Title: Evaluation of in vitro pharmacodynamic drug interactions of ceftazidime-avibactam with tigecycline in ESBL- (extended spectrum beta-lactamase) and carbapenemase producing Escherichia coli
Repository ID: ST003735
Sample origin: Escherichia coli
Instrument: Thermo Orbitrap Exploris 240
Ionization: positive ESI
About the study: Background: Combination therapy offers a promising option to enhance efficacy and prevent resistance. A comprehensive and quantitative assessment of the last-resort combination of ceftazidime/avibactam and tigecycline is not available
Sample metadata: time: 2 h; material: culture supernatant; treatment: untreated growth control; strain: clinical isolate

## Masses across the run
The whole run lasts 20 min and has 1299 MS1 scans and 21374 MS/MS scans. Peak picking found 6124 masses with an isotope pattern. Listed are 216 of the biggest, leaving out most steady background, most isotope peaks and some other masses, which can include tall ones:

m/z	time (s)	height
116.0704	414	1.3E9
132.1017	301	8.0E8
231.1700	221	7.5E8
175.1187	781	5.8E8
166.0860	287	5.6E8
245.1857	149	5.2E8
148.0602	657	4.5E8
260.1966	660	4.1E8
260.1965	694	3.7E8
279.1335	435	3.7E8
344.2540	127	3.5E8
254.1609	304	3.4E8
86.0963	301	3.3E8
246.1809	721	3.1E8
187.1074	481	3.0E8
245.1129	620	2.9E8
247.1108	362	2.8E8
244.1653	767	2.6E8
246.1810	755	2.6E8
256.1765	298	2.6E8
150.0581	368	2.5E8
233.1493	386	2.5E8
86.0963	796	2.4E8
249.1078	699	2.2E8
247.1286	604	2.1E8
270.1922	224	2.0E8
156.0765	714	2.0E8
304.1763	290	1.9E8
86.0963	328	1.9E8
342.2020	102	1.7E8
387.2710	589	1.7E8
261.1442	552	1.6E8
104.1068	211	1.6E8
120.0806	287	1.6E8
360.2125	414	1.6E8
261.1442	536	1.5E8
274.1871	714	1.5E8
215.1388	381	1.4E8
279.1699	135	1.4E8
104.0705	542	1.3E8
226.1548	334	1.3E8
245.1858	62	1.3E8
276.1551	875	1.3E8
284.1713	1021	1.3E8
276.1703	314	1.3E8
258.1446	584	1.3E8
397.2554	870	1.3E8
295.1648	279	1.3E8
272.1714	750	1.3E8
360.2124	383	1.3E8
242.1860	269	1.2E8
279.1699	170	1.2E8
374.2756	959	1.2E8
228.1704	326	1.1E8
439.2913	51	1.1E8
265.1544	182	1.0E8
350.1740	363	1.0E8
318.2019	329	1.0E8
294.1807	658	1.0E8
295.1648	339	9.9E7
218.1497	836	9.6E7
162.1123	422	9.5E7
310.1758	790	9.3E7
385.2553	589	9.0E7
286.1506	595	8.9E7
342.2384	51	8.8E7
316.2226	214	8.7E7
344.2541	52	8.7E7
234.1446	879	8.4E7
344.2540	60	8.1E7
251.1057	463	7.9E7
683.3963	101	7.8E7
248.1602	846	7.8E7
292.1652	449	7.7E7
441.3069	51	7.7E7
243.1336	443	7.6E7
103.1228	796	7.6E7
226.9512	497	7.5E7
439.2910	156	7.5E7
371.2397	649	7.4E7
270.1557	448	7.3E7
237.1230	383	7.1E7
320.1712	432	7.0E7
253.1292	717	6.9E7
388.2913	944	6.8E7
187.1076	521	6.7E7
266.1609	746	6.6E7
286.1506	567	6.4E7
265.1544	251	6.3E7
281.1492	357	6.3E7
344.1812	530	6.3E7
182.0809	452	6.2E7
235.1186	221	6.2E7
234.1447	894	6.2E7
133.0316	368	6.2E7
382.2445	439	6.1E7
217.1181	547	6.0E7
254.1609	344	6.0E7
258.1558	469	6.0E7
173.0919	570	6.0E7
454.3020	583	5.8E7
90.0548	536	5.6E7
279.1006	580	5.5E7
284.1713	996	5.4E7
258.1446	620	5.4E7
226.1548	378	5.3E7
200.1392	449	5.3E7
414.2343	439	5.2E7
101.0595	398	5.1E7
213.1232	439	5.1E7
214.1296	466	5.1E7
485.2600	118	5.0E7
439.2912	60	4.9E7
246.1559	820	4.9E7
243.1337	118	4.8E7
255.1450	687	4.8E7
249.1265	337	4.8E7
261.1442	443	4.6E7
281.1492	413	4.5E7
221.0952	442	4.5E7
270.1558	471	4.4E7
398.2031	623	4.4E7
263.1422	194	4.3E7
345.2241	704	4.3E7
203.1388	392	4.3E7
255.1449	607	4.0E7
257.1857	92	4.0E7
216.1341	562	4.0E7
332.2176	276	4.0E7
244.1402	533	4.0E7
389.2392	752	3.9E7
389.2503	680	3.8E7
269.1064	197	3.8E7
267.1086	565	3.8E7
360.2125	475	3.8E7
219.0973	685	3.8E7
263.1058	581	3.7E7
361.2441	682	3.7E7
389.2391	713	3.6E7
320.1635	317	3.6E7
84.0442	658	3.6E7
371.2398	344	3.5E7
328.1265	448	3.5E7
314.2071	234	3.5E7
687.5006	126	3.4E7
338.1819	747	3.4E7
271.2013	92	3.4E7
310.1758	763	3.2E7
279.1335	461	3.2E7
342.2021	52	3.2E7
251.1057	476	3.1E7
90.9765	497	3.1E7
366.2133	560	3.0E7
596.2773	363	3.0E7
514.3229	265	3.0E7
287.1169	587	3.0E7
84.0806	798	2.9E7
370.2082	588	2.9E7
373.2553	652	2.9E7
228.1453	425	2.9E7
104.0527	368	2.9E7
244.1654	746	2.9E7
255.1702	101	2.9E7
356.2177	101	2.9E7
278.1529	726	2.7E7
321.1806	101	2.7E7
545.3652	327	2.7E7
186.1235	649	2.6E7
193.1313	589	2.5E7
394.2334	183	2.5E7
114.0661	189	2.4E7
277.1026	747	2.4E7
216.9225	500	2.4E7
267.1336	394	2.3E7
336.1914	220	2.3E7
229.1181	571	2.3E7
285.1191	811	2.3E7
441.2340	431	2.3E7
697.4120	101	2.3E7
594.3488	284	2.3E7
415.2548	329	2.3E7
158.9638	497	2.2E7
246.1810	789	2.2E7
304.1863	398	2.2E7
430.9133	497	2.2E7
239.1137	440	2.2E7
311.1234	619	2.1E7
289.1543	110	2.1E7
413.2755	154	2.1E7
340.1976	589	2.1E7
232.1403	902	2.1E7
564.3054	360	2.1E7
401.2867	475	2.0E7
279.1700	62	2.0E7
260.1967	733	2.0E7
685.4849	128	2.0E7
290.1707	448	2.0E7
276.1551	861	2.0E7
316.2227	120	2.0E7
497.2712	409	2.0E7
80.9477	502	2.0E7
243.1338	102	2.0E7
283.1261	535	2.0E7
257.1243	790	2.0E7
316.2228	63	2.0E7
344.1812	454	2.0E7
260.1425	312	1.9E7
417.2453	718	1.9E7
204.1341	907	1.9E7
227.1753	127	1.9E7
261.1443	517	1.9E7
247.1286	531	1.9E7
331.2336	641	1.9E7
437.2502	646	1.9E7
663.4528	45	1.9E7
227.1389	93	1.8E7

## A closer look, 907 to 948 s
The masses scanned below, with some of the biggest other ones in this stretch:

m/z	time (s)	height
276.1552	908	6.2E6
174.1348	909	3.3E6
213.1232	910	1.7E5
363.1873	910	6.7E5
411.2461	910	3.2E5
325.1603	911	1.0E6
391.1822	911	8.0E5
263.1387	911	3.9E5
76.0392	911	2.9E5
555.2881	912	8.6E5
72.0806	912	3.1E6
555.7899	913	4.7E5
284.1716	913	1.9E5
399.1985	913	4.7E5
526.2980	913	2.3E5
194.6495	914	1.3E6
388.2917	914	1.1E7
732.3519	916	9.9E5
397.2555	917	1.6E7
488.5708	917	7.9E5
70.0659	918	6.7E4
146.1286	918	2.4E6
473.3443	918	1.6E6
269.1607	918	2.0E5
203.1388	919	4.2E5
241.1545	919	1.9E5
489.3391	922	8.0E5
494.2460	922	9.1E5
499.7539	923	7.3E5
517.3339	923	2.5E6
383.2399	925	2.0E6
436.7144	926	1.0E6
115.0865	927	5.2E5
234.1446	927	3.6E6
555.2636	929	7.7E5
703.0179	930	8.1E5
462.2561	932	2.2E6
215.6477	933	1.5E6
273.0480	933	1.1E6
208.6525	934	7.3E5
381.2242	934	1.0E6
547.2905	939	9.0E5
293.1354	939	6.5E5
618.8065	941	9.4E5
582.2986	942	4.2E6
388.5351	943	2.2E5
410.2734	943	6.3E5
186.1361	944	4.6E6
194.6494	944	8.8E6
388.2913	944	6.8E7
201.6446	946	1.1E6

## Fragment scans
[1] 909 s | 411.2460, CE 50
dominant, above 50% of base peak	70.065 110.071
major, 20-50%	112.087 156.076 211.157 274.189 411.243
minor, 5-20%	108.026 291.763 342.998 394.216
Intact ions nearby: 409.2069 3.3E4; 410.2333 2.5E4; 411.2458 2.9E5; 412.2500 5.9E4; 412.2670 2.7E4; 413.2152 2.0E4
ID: [M+H]+ of C17H30N8O4; a weak lead is CC(C)C(NC(=O)C(N)CCCN=C(N)N)C(=O)NC(Cc1cnc[nH]1)C(=O)O or something close to it. Estimated probability 0.66.
Peak formulas, by exact mass:
m/z 70.065 C4H8N+
m/z 110.071 C5H8N3+
m/z 112.087 C5H10N3+
m/z 156.076 C6H10N3O2+
m/z 411.243 C17H31N8O4+ (precursor)

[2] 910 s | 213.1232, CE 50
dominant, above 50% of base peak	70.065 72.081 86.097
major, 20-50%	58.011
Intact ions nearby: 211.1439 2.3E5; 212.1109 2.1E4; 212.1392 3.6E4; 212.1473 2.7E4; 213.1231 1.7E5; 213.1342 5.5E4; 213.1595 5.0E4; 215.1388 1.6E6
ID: Ion C10H17N2O3+, likely [M+H]+ of C10H16N2O3; structure open. Estimated probability 0.79.
Peak formulas, by exact mass:
m/z 70.065 C4H8N+
m/z 72.081 C4H10N+
m/z 86.097 C5H12N+

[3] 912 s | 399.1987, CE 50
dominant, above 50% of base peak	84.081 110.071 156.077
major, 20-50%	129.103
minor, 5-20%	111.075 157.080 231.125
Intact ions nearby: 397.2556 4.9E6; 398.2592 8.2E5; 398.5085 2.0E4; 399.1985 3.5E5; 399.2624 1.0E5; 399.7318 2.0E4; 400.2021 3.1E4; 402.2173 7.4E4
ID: Ion C16H27N6O6+, likely [M+H]+ of C16H26N6O6; structure open. Estimated probability 0.96.
Structure candidates for C16H26N6O6 [M+H]+, most likely first:
NCCCCC(NC(=O)C(N)CC(=O)O)C(=O)NC(Cc1cnc[nH]1)C(=O)O 0.08
NCCCCC(N)C(=O)NC(CC(=O)O)C(=O)NC(Cc1cnc[nH]1)C(=O)O 0.04
none of these 0.88
Peak formulas, by exact mass:
m/z 84.081 C5H10N+
m/z 110.071 C5H8N3+
m/z 129.103 C6H13N2O+
m/z 156.077 C6H10N3O2+

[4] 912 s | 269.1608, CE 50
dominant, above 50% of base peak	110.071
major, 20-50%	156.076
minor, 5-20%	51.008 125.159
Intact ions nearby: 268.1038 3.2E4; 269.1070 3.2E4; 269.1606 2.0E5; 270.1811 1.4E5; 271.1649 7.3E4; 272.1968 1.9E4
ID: [M+H]+ of C12H20N4O3; probably Histidinyl-Isoleucine, CCC(C)C(NC(=O)C(N)Cc1c[nH]cn1)C(=O)O or a near isomer. Estimated probability 0.71. Class: Carboxylic acids and derivatives.
Peak formulas, by exact mass:
m/z 110.071 C5H8N3+
m/z 156.076 C6H10N3O2+

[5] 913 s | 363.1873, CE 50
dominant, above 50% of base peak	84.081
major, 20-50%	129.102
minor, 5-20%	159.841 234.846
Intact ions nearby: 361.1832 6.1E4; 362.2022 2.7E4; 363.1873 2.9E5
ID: Ion C14H27N4O7+, likely [M+H]+ of C14H26N4O7; structure open. A better scan would help confirm this. Estimated probability 0.89.
Peak formulas, by exact mass:
m/z 84.081 C5H10N+
m/z 129.102 C6H13N2O+

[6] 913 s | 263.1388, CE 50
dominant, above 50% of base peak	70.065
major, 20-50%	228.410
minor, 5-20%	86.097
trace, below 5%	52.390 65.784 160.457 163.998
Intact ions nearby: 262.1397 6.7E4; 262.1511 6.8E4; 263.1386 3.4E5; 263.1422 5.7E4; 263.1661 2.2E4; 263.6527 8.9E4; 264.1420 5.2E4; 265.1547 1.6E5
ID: Ion formula probably C14H19N2O3+. Estimated probability 0.88.
Structure candidates for C14H18N2O3 [M+H]+, most likely first:
Prolylyphenylalanine, O=C(O)C(Cc1ccccc1)NC(=O)C1CCCN1 0.22
none of these 0.78
Peak formulas, by exact mass:
m/z 70.065 C4H8N+
m/z 86.097 C5H12N+

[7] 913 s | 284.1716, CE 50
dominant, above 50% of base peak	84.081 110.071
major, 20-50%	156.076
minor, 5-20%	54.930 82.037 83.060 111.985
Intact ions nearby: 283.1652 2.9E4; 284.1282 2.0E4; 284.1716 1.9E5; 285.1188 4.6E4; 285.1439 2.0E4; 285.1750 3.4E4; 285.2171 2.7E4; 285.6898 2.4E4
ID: [M+H]+ of C12H21N5O3; probably lysylhistidine, NCCCCC(N)C(=O)NC(Cc1cnc[nH]1)C(=O)O or a near isomer. Estimated probability 0.70.
Peak formulas, by exact mass:
m/z 83.060 C4H7N2+
m/z 84.081 C5H10N+
m/z 110.071 C5H8N3+
m/z 156.076 C6H10N3O2+

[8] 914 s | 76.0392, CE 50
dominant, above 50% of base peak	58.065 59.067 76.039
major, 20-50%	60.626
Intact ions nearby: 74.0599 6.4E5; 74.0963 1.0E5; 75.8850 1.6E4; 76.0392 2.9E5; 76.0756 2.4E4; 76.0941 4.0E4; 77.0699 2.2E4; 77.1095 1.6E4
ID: Ion formula probably C2H6NO2+. Much of the strong signal is not assigned to this ion.

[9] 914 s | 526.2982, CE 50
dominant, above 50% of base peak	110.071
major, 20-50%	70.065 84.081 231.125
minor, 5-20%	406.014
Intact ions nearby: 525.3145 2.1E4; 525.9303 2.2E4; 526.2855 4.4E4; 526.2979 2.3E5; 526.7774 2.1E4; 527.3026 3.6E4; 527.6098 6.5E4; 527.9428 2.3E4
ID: Ion formula probably C23H40N7O7+. Estimated probability 0.57.
Peak formulas, by exact mass:
m/z 70.065 C4H8N+
m/z 84.081 C5H10N+
m/z 110.071 C5H8N3+
m/z 231.125 C12H15N4O+

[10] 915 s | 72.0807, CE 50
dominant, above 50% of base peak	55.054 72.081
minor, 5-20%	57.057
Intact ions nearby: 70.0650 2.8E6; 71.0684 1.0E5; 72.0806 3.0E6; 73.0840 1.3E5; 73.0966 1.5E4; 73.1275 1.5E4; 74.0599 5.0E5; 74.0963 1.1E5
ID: Ion formula C4H10N+; adduct and structure open. Estimated probability 1.00.
Peak formulas, by exact mass:
m/z 55.054 C4H7+
m/z 72.081 C4H10N+ (precursor)

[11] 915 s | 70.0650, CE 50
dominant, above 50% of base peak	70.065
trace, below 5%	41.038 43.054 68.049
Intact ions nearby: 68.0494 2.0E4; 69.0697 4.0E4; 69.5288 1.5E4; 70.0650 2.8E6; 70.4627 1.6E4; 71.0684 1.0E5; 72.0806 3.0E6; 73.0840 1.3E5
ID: Ion formula C4H8N+; adduct and structure open. Possibly formed in the source. Estimated probability 0.99.
Peak formulas, by exact mass:
m/z 41.038 C3H5+
m/z 43.054 C3H7+
m/z 70.065 C4H8N+ (precursor)

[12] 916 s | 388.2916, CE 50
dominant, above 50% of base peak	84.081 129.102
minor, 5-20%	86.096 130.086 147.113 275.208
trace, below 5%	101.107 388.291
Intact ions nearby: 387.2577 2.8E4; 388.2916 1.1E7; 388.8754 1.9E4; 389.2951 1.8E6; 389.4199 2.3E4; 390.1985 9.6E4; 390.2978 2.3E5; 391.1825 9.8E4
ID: Ion C18H38N5O4+, likely [M+H]+ of C18H37N5O4; structure open. Estimated probability 0.99.
Structure candidates for C18H37N5O4 [M+H]+, most likely first:
lysylleucyllysine, CC(C)CC(NC(=O)C(N)CCCCN)C(=O)NC(CCCCN)C(=O)O 0.13
leucyllysyllysine, CC(C)CC(N)C(=O)NC(CCCCN)C(=O)NC(CCCCN)C(=O)O 0.04
lysylisoleucyllysine, CCC(C)C(NC(=O)C(N)CCCCN)C(=O)NC(CCCCN)C(=O)O 0.04
none of these 0.79
Peak formulas, by exact mass:
m/z 84.081 C5H10N+
m/z 86.096 C5H12N+
m/z 129.102 C6H13N2O+
m/z 130.086 C6H12NO2+
m/z 147.113 C6H15N2O2+
m/z 275.208 C12H27N4O3+
m/z 388.291 C18H38N5O4+ (precursor)

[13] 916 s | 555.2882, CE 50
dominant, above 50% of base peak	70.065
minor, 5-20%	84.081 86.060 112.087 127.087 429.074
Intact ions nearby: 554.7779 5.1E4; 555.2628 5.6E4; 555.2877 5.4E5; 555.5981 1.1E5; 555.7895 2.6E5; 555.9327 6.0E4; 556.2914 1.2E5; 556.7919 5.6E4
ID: Low-mass fragments fit 112.087 C5H10N3+, 86.060 C4H8NO+, 84.081 C5H10N+, 70.065 C4H8N+. Often a marker: 84.081 (lysine or pipecolate immonium), 70.065 (proline immonium); isomers are possible. Formula candidates: C23H39N8O8+ 0.13.

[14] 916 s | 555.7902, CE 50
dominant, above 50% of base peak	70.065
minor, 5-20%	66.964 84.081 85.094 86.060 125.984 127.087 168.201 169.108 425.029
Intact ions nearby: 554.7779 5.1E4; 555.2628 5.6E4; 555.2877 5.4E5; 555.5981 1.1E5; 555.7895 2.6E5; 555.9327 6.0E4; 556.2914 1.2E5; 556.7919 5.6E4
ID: Low-mass fragments fit 169.108 C7H13N4O+, 127.087 C6H11N2O+, 86.060 C4H8NO+, 84.081 C5H10N+, 70.065 C4H8N+. Often a marker: 70.065 (proline immonium); isomers are possible.

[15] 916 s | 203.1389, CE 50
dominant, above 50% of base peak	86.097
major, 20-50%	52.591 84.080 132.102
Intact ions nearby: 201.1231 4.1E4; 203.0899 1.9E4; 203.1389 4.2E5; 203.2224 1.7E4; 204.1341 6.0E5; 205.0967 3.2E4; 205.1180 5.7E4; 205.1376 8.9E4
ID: Ion C9H19N2O3+, likely [M+H]+ of C9H18N2O3; structure open. Estimated probability 0.98.
Structure candidates for C9H18N2O3 [M+H]+, most likely first:
Ala-Leu, CC(C)CC(NC(=O)C(C)N)C(=O)O 0.39
Ala-Ile, CCC(C)C(NC(=O)C(C)N)C(=O)O 0.10
none of these 0.51
Peak formulas, by exact mass:
m/z 84.080 C5H10N+
m/z 86.097 C5H12N+
m/z 132.102 C6H14NO2+

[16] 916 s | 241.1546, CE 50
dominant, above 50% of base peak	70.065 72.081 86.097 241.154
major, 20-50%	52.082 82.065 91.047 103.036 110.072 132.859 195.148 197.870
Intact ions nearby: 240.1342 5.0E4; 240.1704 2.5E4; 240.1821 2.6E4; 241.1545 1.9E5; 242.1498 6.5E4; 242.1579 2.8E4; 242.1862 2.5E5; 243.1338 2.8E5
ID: Ion C12H21N2O3+, likely [M+H]+ of C12H20N2O3; structure open. Estimated probability 0.81.
Peak formulas, by exact mass:
m/z 70.065 C4H8N+
m/z 72.081 C4H10N+
m/z 82.065 C5H8N+
m/z 86.097 C5H12N+
m/z 195.148 C11H19N2O+
m/z 241.154 C12H21N2O3+ (precursor)

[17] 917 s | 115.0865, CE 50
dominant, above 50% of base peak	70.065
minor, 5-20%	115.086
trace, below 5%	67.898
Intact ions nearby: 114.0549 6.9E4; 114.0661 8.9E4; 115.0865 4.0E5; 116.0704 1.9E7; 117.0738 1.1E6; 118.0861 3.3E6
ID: Ion formula C5H11N2O+; adduct and structure open. A better scan would help confirm this. Estimated probability 0.98.
Peak formulas, by exact mass:
m/z 70.065 C4H8N+
m/z 115.086 C5H11N2O+ (precursor)

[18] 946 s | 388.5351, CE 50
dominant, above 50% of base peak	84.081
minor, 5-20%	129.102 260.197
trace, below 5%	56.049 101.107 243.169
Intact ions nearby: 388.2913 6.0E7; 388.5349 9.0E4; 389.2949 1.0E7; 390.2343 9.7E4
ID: Low-mass fragments fit 129.102 C6H13N2O+, 84.081 C5H10N+. Often a marker: 84.081 (lysine or pipecolate immonium); isomers are possible. The spectrum may be mixed.

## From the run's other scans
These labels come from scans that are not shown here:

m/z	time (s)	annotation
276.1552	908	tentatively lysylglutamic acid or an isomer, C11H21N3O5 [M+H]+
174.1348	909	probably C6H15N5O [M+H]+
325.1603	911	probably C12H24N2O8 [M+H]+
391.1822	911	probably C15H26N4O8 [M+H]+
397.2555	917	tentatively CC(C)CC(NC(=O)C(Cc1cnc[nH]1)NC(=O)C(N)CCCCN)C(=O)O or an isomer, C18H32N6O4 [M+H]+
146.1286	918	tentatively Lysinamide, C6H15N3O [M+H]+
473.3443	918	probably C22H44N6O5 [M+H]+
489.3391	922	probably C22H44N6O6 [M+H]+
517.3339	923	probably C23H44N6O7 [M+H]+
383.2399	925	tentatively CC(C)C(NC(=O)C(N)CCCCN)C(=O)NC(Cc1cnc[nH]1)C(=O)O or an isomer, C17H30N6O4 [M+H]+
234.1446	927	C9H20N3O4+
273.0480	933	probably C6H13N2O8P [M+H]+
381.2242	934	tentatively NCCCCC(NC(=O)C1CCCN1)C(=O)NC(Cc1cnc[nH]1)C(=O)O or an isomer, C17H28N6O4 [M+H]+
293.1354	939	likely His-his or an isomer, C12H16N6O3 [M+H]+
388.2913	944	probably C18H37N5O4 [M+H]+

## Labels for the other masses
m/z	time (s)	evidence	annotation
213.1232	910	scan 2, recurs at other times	probably C10H16N2O3 [M+H]+ (perhaps background, or a peak's tail)
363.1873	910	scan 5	probably C14H26N4O7 [M+H]+
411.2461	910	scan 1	tentatively CC(C)C(NC(=O)C(N)CCCN=C(N)N)C(=O)NC(Cc1cnc[nH]1)C(=O)O or an isomer, C17H30N8O4 [M+H]+
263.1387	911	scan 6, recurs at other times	tentatively C14H19N2O3+ (perhaps background, or a peak's tail)
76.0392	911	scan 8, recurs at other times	tentatively C2H6NO2+ (the spectrum may be mixed) (perhaps background, or a peak's tail)
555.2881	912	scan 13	unlabelled
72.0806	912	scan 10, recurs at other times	C4H10N+ (perhaps background, or a peak's tail)
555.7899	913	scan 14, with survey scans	probably an isotope peak of 555.2881
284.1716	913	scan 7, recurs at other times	likely lysylhistidine or an isomer, C12H21N5O3 [M+H]+ (perhaps background, or a peak's tail)
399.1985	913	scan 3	probably C16H26N6O6 [M+H]+
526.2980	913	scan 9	tentatively C23H40N7O7+
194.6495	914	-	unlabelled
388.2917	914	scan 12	probably C18H37N5O4 [M+H]+
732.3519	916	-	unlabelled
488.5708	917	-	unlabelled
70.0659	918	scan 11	C4H8N+
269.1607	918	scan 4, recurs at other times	likely Histidinyl-Isoleucine or an isomer, C12H20N4O3 [M+H]+ (perhaps background, or a peak's tail)
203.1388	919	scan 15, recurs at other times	probably C9H18N2O3 [M+H]+ (perhaps background, or a peak's tail)
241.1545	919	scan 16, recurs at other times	probably C12H20N2O3 [M+H]+ (perhaps background, or a peak's tail)
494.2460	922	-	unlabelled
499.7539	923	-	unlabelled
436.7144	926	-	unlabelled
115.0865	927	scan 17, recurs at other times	probably C5H11N2O+ (perhaps background, or a peak's tail)
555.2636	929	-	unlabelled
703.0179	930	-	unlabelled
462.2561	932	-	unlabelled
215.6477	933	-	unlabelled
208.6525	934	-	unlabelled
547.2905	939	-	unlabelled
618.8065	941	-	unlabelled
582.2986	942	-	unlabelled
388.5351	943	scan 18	unlabelled
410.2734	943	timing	probably [M+Na]+ of the molecule that gives 388.2913 (C18H37N5O4)
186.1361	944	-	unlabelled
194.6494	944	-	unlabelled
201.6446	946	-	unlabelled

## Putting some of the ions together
- At 944 s, 2 masses probably come from one molecule, C18H37N5O4: 388.2913 [M+H]+ and 410.2734 [M+Na]+.